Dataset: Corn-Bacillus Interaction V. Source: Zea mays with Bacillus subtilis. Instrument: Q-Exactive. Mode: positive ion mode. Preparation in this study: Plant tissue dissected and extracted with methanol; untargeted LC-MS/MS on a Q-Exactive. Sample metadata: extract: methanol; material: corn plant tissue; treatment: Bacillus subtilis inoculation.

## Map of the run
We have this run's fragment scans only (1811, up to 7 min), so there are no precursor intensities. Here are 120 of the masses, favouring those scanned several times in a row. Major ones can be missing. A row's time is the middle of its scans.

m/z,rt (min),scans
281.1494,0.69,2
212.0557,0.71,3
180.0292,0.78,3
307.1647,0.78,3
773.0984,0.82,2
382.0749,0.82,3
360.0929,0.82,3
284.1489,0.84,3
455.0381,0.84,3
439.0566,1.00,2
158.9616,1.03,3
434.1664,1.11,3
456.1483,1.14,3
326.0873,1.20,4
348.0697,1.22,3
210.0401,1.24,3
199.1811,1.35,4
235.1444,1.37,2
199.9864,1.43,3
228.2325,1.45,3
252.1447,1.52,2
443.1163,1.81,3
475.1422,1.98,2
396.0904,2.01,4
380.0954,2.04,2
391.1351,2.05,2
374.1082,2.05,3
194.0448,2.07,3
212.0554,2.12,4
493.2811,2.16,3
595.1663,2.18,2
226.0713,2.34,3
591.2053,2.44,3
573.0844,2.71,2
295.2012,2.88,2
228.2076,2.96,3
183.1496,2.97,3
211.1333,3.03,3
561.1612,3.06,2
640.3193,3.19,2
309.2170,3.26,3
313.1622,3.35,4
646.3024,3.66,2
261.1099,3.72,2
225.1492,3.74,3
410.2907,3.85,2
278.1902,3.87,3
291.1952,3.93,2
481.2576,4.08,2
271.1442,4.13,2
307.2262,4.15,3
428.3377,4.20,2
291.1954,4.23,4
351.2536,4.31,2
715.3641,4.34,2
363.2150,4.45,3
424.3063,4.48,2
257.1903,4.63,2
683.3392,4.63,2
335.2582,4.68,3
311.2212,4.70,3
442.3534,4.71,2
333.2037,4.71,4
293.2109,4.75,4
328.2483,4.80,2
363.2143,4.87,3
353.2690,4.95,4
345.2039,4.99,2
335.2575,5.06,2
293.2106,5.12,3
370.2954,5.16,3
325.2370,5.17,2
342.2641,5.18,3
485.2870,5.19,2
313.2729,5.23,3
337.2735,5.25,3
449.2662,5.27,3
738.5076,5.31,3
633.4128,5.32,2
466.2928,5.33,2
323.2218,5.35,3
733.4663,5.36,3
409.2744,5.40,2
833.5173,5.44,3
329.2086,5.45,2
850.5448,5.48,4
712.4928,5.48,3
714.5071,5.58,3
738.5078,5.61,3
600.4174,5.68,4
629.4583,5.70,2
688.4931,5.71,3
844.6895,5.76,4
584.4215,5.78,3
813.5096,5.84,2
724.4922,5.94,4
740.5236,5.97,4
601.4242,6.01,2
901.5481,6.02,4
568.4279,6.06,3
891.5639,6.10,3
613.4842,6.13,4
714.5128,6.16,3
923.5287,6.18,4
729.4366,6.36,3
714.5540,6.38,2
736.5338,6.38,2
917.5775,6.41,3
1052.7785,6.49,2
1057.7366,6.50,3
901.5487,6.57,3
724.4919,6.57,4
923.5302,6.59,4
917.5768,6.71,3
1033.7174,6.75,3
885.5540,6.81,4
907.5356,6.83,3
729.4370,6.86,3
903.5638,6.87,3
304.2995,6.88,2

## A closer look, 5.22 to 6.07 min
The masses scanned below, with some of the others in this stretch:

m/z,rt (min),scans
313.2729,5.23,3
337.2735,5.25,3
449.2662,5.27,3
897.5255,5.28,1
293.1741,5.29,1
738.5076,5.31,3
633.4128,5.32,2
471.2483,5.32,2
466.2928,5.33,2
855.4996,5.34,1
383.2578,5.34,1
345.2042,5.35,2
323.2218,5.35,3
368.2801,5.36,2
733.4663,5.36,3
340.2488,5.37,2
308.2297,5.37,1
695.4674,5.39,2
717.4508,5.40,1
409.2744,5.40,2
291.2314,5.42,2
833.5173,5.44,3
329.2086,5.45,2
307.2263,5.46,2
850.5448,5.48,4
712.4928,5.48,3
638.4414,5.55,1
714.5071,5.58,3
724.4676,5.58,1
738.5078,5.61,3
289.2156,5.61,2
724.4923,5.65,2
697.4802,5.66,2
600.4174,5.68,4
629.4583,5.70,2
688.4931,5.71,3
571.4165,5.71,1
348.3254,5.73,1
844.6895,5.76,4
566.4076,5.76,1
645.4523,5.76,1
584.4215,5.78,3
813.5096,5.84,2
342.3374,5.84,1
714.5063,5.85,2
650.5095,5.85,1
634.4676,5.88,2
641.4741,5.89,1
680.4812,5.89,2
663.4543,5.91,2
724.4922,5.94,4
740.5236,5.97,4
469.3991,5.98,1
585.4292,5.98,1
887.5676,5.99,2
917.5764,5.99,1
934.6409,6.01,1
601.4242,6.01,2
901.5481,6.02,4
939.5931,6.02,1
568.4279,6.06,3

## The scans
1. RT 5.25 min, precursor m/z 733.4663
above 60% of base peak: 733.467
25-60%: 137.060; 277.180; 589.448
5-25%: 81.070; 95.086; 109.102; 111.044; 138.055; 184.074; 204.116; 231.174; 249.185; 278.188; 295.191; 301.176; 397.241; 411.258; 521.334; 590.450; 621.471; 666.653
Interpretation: By mass alone: 111.044 C6H7O2+, 95.086 C7H11+, 81.070 C6H9+.

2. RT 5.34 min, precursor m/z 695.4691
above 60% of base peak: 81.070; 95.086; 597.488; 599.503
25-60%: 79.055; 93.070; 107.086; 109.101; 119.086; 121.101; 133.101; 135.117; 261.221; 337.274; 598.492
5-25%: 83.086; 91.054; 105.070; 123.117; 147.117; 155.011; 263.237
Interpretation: By mass alone: 147.117 C11H15+, 135.117 C10H15+, 133.101 C10H13+, 123.117 C9H15+, 121.101 C9H13+, 119.086 C9H11+, 109.101 C8H13+, 107.086 C8H11+, 105.070 C8H9+, 95.086 C7H11+, 93.070 C7H9+, 91.054 C7H7+, 83.086 C6H11+, 81.070 C6H9+, 79.055 C6H7+. Possible markers: 91.054 (benzyl or tropylium).

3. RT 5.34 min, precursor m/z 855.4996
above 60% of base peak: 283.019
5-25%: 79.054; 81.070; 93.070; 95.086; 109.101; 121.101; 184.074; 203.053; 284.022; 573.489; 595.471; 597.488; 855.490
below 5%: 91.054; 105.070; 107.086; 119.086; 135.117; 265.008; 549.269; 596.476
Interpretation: [M+Na]+ of PI 34:3, C43H77O13P. This ion alone may not settle the call. (p = 0.92).
Peak formulas, by exact mass:
  855.490: C43H77NaO13P+ precursor
  573.489: C37H65O4+
  283.019: C6H13NaO9P+
  265.008: C6H11NaO8P+
  203.053: C6H12NaO6+
  121.101: C9H13+
  109.101: C8H13+
  107.086: C8H11+
  95.086: C7H11+
  93.070: C7H9+
  81.070: C6H9+
  79.054: C6H7+

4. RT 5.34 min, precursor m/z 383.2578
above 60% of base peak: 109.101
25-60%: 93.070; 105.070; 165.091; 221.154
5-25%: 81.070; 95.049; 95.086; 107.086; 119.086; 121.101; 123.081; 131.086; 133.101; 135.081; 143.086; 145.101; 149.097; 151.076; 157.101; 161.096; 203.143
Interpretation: Ion C25H35O3+, likely [M+H]+ of C25H34O3; structure open. (p = 0.71).
Ranked candidates for C25H34O3 [M+H]+:
  5,6-epoxy-3-hydroxy-5,6-dihydro-12'-apo-beta-caroten-12'-al, CC(C=O)=CC=CC=C(C)C=CC=C(C)C=CC12OC1(C)CC(O)CC2(C)C 25%
  CC(C=O)=CC=CC=C(C)C=CC=C(C)C=C=C1C(C)(C)CC(O)CC1(C)O 4%
  CC(C=CC=C(C)C=CC1=C(C)C(=O)C(O)CC1(C)C)=CC=CC=C(C)CO (in silico) 3%
  other 68%
Peak formulas, by exact mass:
  221.154: C14H21O2+
  203.143: C14H19O+
  165.091: C10H13O2+
  161.096: C11H13O+
  157.101: C12H13+
  151.076: C9H11O2+
  149.097: C10H13O+
  145.101: C11H13+
  143.086: C11H11+
  135.081: C9H11O+
  133.101: C10H13+
  131.086: C10H11+
  123.081: C8H11O+
  121.101: C9H13+
  119.086: C9H11+
  109.101: C8H13+
  107.086: C8H11+
  105.070: C8H9+
  95.086: C7H11+
  95.049: C6H7O+
  93.070: C7H9+
  81.070: C6H9+

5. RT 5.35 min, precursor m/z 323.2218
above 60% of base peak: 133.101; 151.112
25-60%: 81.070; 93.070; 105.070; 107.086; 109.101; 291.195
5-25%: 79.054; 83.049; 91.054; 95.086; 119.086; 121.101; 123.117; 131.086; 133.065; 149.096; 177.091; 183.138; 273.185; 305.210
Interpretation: A weak lead: FA 18:4;O2 methyl ester, C19H30O4, [M+H]+. (p = 0.51).
Peak formulas, by exact mass:
  305.210: C19H29O3+
  291.195: C18H27O3+
  273.185: C18H25O2+
  183.138: C11H19O2+
  177.091: C11H13O2+
  151.112: C10H15O+
  149.096: C10H13O+
  133.101: C10H13+
  133.065: C9H9O+
  131.086: C10H11+
  123.117: C9H15+
  121.101: C9H13+
  119.086: C9H11+
  109.101: C8H13+
  107.086: C8H11+
  105.070: C8H9+
  95.086: C7H11+
  93.070: C7H9+
  91.054: C7H7+
  83.049: C5H7O+
  81.070: C6H9+
  79.054: C6H7+

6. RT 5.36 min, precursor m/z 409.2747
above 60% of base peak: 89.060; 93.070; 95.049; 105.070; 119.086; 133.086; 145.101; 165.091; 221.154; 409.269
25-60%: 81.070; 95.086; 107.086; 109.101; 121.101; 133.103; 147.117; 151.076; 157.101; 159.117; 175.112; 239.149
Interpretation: By mass alone: 159.117 C12H15+, 157.101 C12H13+, 147.117 C11H15+, 145.101 C11H13+, 133.086 C6H13O3+, 121.101 C9H13+, 119.086 C9H11+, 109.101 C8H13+, 107.086 C8H11+, 105.070 C8H9+, 95.086 C7H11+, 95.049 C6H7O+, 93.070 C7H9+, 89.060 C4H9O2+, 81.070 C6H9+. Possible markers: 133.086 (polyethylene glycol unit), 89.060 (polyethylene glycol unit).

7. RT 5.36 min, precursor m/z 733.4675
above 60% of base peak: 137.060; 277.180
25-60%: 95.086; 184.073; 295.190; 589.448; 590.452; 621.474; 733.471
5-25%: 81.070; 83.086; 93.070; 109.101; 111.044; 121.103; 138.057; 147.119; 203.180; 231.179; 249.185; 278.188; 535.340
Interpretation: By mass alone: 111.044 C6H7O2+, 109.101 C8H13+, 95.086 C7H11+, 93.070 C7H9+, 83.086 C6H11+, 81.070 C6H9+.

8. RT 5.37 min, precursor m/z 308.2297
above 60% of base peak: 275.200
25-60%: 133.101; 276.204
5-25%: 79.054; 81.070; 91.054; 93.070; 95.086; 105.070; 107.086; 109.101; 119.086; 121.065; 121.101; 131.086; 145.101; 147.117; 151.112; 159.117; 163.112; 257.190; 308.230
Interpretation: Ion formula probably C19H31O3+. What was isolated is the M+1 isotope of that ion. (p = 0.85)

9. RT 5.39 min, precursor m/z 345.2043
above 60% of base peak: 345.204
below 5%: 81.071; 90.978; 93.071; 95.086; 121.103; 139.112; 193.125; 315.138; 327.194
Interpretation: Comes out with scan 5, and together they fit one molecule, C19H30O4, as [M+H]+ there and [M+Na]+ here. That would make the ion C19H30NaO4+.
Peak formulas, by exact mass:
  345.204: C19H30NaO4+ precursor
  327.194: C19H28NaO3+
  139.112: C9H15O+
  95.086: C7H11+
  93.071: C7H9+
  81.071: C6H9+

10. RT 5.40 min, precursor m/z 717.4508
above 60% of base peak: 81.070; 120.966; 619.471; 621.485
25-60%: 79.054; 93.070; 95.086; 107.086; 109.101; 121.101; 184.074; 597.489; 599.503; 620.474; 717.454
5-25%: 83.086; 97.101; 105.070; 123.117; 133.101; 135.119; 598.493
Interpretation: By mass alone: 133.101 C10H13+, 123.117 C9H15+, 121.101 C9H13+, 109.101 C8H13+, 107.086 C8H11+, 105.070 C8H9+, 97.101 C7H13+, 95.086 C7H11+, 93.070 C7H9+, 83.086 C6H11+, 81.070 C6H9+, 79.054 C6H7+.

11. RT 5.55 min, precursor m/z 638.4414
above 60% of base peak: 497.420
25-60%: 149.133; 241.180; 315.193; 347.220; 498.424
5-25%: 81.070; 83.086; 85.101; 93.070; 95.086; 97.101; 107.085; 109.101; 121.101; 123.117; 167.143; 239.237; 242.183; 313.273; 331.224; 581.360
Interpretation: Ion formula C32H65NO9P+; adduct and structure open. (p = 1.00). Class: Glycerophospholipids.
Peak formulas, by exact mass:
  497.420: C30H57O5+
  315.193: C13H32O6P+
  313.273: C19H37O3+
  241.180: C14H25O3+
  239.237: C16H31O+
  167.143: C11H19O+
  149.133: C11H17+
  123.117: C9H15+
  121.101: C9H13+
  109.101: C8H13+
  107.085: C8H11+
  97.101: C7H13+
  95.086: C7H11+
  93.070: C7H9+
  85.101: C6H13+
  83.086: C6H11+
  81.070: C6H9+

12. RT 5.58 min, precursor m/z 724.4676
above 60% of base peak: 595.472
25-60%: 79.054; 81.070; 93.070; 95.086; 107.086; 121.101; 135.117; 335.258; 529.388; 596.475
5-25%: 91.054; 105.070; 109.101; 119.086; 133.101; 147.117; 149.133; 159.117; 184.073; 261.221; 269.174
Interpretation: By mass alone: 159.117 C12H15+, 149.133 C11H17+, 147.117 C11H15+, 135.117 C10H15+, 133.101 C10H13+, 121.101 C9H13+, 119.086 C9H11+, 109.101 C8H13+, 107.086 C8H11+, 105.070 C8H9+, 95.086 C7H11+, 93.070 C7H9+, 91.054 C7H7+, 81.070 C6H9+, 79.054 C6H7+. Possible markers: 91.054 (benzyl or tropylium).

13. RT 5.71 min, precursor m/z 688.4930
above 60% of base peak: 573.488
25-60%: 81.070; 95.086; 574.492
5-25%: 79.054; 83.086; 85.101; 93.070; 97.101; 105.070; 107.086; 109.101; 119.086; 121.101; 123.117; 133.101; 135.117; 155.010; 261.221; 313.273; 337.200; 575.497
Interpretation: Ion formula C37H71NO8P+; adduct and structure open. (p = 0.97). Class: Glycerophospholipids.
Peak formulas, by exact mass:
  337.200: C19H29O5+
  313.273: C19H37O3+
  261.221: C18H29O+
  155.010: C3H8O5P+
  135.117: C10H15+
  133.101: C10H13+
  123.117: C9H15+
  121.101: C9H13+
  119.086: C9H11+
  109.101: C8H13+
  107.086: C8H11+
  105.070: C8H9+
  97.101: C7H13+
  95.086: C7H11+
  93.070: C7H9+
  85.101: C6H13+
  83.086: C6H11+
  81.070: C6H9+
  79.054: C6H7+

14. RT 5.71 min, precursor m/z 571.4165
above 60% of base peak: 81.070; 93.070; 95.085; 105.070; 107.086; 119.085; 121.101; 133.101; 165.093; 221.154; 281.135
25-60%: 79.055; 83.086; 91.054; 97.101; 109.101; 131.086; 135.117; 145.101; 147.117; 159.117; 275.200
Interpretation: By mass alone: 159.117 C12H15+, 147.117 C11H15+, 145.101 C11H13+, 135.117 C10H15+, 133.101 C10H13+, 131.086 C10H11+, 121.101 C9H13+, 119.085 C9H11+, 109.101 C8H13+, 107.086 C8H11+, 105.070 C8H9+, 97.101 C7H13+, 95.085 C7H11+, 93.070 C7H9+, 91.054 C7H7+, 83.086 C6H11+, 81.070 C6H9+, 79.055 C6H7+. Possible markers: 91.054 (benzyl or tropylium). Tentative formulas, best first: C39H55O3+, score 0.27; C36H59O3S+, score 0.14; C27H59N2O10+, score 0.13.

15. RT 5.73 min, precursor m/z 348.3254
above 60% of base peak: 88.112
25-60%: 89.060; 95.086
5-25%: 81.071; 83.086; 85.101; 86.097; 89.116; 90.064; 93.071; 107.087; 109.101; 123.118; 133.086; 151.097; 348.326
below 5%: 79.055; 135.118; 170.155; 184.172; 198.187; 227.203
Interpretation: Ion formula C23H42NO+; adduct and structure open. (p = 1.00).
Peak formulas, by exact mass:
  348.326: C23H42NO+ precursor
  109.101: C8H13+
  95.086: C7H11+
  93.071: C7H9+
  88.112: C5H14N+
  86.097: C5H12N+
  85.101: C6H13+
  83.086: C6H11+
  81.071: C6H9+

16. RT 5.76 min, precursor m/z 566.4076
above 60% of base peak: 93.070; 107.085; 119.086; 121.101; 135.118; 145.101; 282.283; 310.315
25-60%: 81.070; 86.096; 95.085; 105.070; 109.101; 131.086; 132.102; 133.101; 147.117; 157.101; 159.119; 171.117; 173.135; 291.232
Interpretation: Ion formula C32H56NO7+; adduct and structure open. (p = 0.99).
Peak formulas, by exact mass:
  291.232: C19H31O2+
  171.117: C13H15+
  157.101: C12H13+
  147.117: C11H15+
  145.101: C11H13+
  133.101: C10H13+
  131.086: C10H11+
  121.101: C9H13+
  119.086: C9H11+
  109.101: C8H13+
  107.085: C8H11+
  105.070: C8H9+
  95.085: C7H11+
  93.070: C7H9+
  81.070: C6H9+

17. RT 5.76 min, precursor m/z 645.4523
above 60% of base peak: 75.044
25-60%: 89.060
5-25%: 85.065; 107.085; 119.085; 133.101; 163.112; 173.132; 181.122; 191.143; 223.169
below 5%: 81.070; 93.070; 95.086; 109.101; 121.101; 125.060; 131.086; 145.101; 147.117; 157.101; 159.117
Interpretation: Tentative formulas, best first: C42H61O5+, score 0.72; C35H66O8P+, score 0.09. Top candidate: [M+H]+ of C42H60O5. Assuming C42H61O5+: fragment formulas: 223.169 C14H23O2+, 191.143 C13H19O+, 181.122 C11H17O2+, 173.132 C13H17+, 163.112 C11H15O+, 145.101 C11H13+, 133.101 C10H13+, 121.101 C9H13+, 119.085 C9H11+, 109.101 C8H13+, 107.085 C8H11+, 93.070 C7H9+, 85.065 C5H9O+, 75.044 C3H7O2+.

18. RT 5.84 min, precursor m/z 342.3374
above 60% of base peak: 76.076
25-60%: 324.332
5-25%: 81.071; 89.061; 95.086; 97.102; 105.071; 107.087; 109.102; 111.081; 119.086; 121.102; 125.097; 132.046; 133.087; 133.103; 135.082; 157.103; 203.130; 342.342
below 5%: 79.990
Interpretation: Ion C21H44NO2+, likely [M+H]+ of C21H43NO2; structure open. (p = 0.98).
Ranked candidates for C21H43NO2 [M+H]+:
  N-(2-hydroxypropyl)octadecanamide, CCCCCCCCCCCCCCCCCC(=O)NCC(C)O 10%
  other 90%
Peak formulas, by exact mass:
  121.102: C9H13+
  119.086: C9H11+
  111.081: C7H11O+
  109.102: C8H13+
  105.071: C8H9+
  97.102: C7H13+
  95.086: C7H11+
  81.071: C6H9+
  76.076: C3H10NO+

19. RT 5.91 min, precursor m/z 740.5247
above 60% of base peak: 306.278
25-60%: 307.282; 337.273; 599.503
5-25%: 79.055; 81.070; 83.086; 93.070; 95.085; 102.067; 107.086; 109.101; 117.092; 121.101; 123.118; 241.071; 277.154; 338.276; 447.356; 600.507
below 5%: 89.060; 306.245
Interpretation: Ion C41H75NO8P+, likely [M+H]+ of C41H74NO8P; structure open. (p = 0.95).
Peak formulas, by exact mass:
  599.503: C39H67O4+
  337.273: C21H37O3+
  306.278: C20H36NO+
  121.101: C9H13+
  109.101: C8H13+
  107.086: C8H11+
  95.085: C7H11+
  93.070: C7H9+
  83.086: C6H11+
  81.070: C6H9+
  79.055: C6H7+

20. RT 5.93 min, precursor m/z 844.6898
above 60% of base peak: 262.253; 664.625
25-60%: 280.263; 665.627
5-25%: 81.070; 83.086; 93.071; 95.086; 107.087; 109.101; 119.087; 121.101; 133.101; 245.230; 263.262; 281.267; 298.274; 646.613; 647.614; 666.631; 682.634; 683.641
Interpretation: A weak lead: HexCer 42:1;O4, C48H93NO10, [M+H]+. (p = 0.61).
Peak formulas, by exact mass:
  682.634: C42H84NO5+
  664.625: C42H82NO4+
  647.614: C46H79O+
  646.613: C42H80NO3+
  298.274: C18H36NO2+
  280.263: C18H34NO+
  262.253: C18H32N+
  133.101: C10H13+
  121.101: C9H13+
  109.101: C8H13+
  107.087: C8H11+
  95.086: C7H11+
  93.071: C7H9+
  83.086: C6H11+
  81.070: C6H9+

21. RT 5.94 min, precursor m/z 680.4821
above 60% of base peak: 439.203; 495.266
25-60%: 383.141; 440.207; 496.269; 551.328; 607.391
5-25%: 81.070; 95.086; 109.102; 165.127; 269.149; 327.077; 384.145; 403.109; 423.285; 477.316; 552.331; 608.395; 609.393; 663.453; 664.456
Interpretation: Likely Tris(2,4-di-tert-butylphenyl)phosphate, CC(C)(C)c1ccc(OP(=O)(Oc2ccc(C(C)(C)C)cc2C(C)(C)C)Oc2ccc(C(C)(C)C)cc2C(C)(C)C)c(C(C)(C)C)c1 (C42H63O4P, [M+NH4]+). (p = 0.83). Class: Organic phosphoric acids and derivatives.
Ranked candidates for C42H63O4P [M+NH4]+:
  Tris(2,4-di-tert-butylphenyl)phosphate, CC(C)(C)c1ccc(OP(=O)(Oc2ccc(C(C)(C)C)cc2C(C)(C)C)Oc2ccc(C(C)(C)C)cc2C(C)(C)C)c(C(C)(C)C)c1 83%
  other 17%
Peak formulas, by exact mass:
  663.453: C42H64O4P+
  607.391: C38H56O4P+
  551.328: C34H48O4P+
  495.266: C30H40O4P+
  439.203: C26H32O4P+
  383.141: C22H24O4P+
  327.077: C18H16O4P+
  165.127: C11H17O+
  95.086: C7H11+
  81.070: C6H9+

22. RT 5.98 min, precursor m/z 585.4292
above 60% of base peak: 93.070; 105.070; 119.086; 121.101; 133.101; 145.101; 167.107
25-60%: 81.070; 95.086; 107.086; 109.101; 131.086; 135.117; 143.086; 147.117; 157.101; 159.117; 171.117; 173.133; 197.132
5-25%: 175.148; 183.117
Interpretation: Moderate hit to Antheraxanthin, CC(C=CC=C(C)C=CC1=C(C)CC(O)CC1(C)C)=CC=CC=C(C)C=CC=C(C)C=CC12OC1(C)CC(O)CC2(C)C; C40H56O3 as [M+H]+. The formula is firmer than the structure.
Peak formulas, by exact mass:
  197.132: C15H17+
  183.117: C14H15+
  175.148: C13H19+
  173.133: C13H17+
  171.117: C13H15+
  159.117: C12H15+
  157.101: C12H13+
  147.117: C11H15+
  145.101: C11H13+
  143.086: C11H11+
  135.117: C10H15+
  133.101: C10H13+
  131.086: C10H11+
  121.101: C9H13+
  119.086: C9H11+
  109.101: C8H13+
  107.086: C8H11+
  105.070: C8H9+
  95.086: C7H11+
  93.070: C7H9+

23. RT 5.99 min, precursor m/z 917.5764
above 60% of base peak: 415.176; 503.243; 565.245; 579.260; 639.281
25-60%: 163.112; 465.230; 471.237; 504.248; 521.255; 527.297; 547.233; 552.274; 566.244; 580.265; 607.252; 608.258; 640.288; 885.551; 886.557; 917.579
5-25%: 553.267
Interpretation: Neutral losses: CH4O to 885.551.

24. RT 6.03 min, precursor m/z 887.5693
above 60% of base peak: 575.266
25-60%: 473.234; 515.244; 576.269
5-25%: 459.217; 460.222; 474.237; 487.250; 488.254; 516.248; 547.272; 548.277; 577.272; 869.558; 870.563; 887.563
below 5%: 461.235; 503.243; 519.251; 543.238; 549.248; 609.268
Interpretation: Ion formula probably C55H75N4O6+. (p = 0.68).
Peak formulas, by exact mass:
  887.563: C55H75N4O6+ precursor
  869.558: C55H73N4O5+
  575.266: C35H35N4O4+
  547.272: C34H35N4O3+
  460.222: C27H30N3O4+

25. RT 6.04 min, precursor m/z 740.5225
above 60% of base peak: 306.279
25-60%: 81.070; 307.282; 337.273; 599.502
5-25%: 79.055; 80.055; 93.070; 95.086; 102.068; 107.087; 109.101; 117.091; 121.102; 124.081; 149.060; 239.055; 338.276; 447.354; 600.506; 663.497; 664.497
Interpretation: Ion C41H75NO8P+, likely [M+H]+ of C41H74NO8P; structure open. This scan alone may not settle the call. (p = 0.93).
Peak formulas, by exact mass:
  663.497: C36H72O8P+
  599.502: C39H67O4+
  337.273: C21H37O3+
  306.279: C20H36NO+
  149.060: C9H9O2+
  117.091: C6H13O2+
  109.101: C8H13+
  95.086: C7H11+
  93.070: C7H9+
  81.070: C6H9+
  79.055: C6H7+

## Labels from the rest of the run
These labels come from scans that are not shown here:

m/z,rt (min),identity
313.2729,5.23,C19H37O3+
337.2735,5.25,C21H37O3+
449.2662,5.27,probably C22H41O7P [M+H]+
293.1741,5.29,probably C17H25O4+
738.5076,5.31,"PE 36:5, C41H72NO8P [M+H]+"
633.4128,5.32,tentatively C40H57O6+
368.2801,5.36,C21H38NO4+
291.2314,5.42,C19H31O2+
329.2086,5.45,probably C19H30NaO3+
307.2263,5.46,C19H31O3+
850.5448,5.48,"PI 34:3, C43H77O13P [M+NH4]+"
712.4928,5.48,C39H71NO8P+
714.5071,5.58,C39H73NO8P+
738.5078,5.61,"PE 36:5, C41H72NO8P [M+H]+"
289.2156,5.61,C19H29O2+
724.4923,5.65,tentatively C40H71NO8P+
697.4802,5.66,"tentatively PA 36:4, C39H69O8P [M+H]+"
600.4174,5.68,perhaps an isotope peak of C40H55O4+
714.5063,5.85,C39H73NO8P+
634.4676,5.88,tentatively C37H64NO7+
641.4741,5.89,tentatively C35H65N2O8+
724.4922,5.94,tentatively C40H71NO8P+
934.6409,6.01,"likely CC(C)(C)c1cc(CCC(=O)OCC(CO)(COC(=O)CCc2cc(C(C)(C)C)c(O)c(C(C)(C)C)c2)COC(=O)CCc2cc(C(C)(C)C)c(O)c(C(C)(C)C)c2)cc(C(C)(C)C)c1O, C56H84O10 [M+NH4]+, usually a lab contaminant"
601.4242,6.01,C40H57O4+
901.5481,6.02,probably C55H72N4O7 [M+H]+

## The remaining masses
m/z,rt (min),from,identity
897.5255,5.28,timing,probably [2M+H]+ of the molecule that gives 449.2662 (C22H41O7P)
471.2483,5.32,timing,probably [M+Na]+ of the molecule that gives 449.2662 (C22H41O7P)
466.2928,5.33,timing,probably [M+NH4]+ of the molecule that gives 449.2662 (C22H41O7P)
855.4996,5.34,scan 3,"likely PI 34:3, C43H77O13P [M+Na]+"
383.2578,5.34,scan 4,probably C25H34O3 [M+H]+
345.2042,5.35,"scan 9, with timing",probably [M+Na]+ of the molecule that gives 323.2218 (tentatively FA 18:4;O2 methyl ester)
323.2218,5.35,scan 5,"tentatively FA 18:4;O2 methyl ester, C19H30O4 [M+H]+"
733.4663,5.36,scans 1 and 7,unknown
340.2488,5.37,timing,probably [M+NH4]+ of the molecule that gives 323.2218 (tentatively FA 18:4;O2 methyl ester)
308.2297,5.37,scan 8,perhaps an isotope peak of C19H31O3+
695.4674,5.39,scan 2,unknown
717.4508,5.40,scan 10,unknown
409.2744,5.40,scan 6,unknown
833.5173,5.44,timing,probably [M+H]+ of the molecule that gives 850.5448 (PI 34:3)
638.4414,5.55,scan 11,C32H65NO9P+
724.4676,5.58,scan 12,unknown
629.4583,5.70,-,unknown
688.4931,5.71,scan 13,C37H71NO8P+
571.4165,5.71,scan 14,unknown
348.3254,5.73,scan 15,C23H42NO+
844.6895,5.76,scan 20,"tentatively HexCer 42:1;O4, C48H93NO10 [M+H]+"
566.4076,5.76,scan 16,C32H56NO7+
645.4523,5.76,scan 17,unknown
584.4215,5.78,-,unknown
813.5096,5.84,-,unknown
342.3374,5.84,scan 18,probably C21H43NO2 [M+H]+
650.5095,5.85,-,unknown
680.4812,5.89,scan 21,"likely Tris(2,4-di-tert-butylphenyl)phosphate, C42H63O4P [M+NH4]+, usually a lab contaminant"
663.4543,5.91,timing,"probably [M+H]+ of the molecule that gives 680.4812 (likely Tris(2,4-di-tert-butylphenyl)phosphate), usually a lab contaminant"
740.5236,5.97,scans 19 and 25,probably C41H74NO8P [M+H]+
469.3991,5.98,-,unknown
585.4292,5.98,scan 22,"tentatively Antheraxanthin or an isomer, C40H56O3 [M+H]+"
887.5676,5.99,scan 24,tentatively C55H75N4O6+
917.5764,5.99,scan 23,unknown
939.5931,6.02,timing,"probably [M+Na]+ of the molecule that gives 934.6409 (C56H84O10), usually a lab contaminant"
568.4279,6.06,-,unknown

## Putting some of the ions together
- At 5.27 min, 4 masses probably come from one molecule, C22H41O7P: 449.2662 [M+H]+, 471.2483 [M+Na]+, 466.2928 [M+NH4]+ and 897.5255 [2M+H]+.
- At 5.35 min, 3 masses probably come from one molecule, tentatively FA 18:4;O2 methyl ester (C19H30O4): 323.2218 [M+H]+, 345.2042 [M+Na]+ and 340.2488 [M+NH4]+.
- At 5.48 min, 2 masses probably come from one molecule, PI 34:3 (C43H77O13P): 850.5448 [M+NH4]+ and 833.5173 [M+H]+.
- At 5.89 min, 2 masses probably come from one molecule, likely Tris(2,4-di-tert-butylphenyl)phosphate (C42H63O4P), usually a lab contaminant: 680.4812 [M+NH4]+ and 663.4543 [M+H]+.
- At 6.01 min, 2 masses probably come from one molecule, likely CC(C)(C)c1cc(CCC(=O)OCC(CO)(COC(=O)CCc2cc(C(C)(C)C)c(O)c(C(C)(C)C)c2)COC(=O)CCc2cc(C(C)(C)C)c(O)c(C(C)(C)C)c2)cc(C(C)(C)C)c1O (C56H84O10), usually a lab contaminant: 934.6409 [M+NH4]+ and 939.5931 [M+Na]+.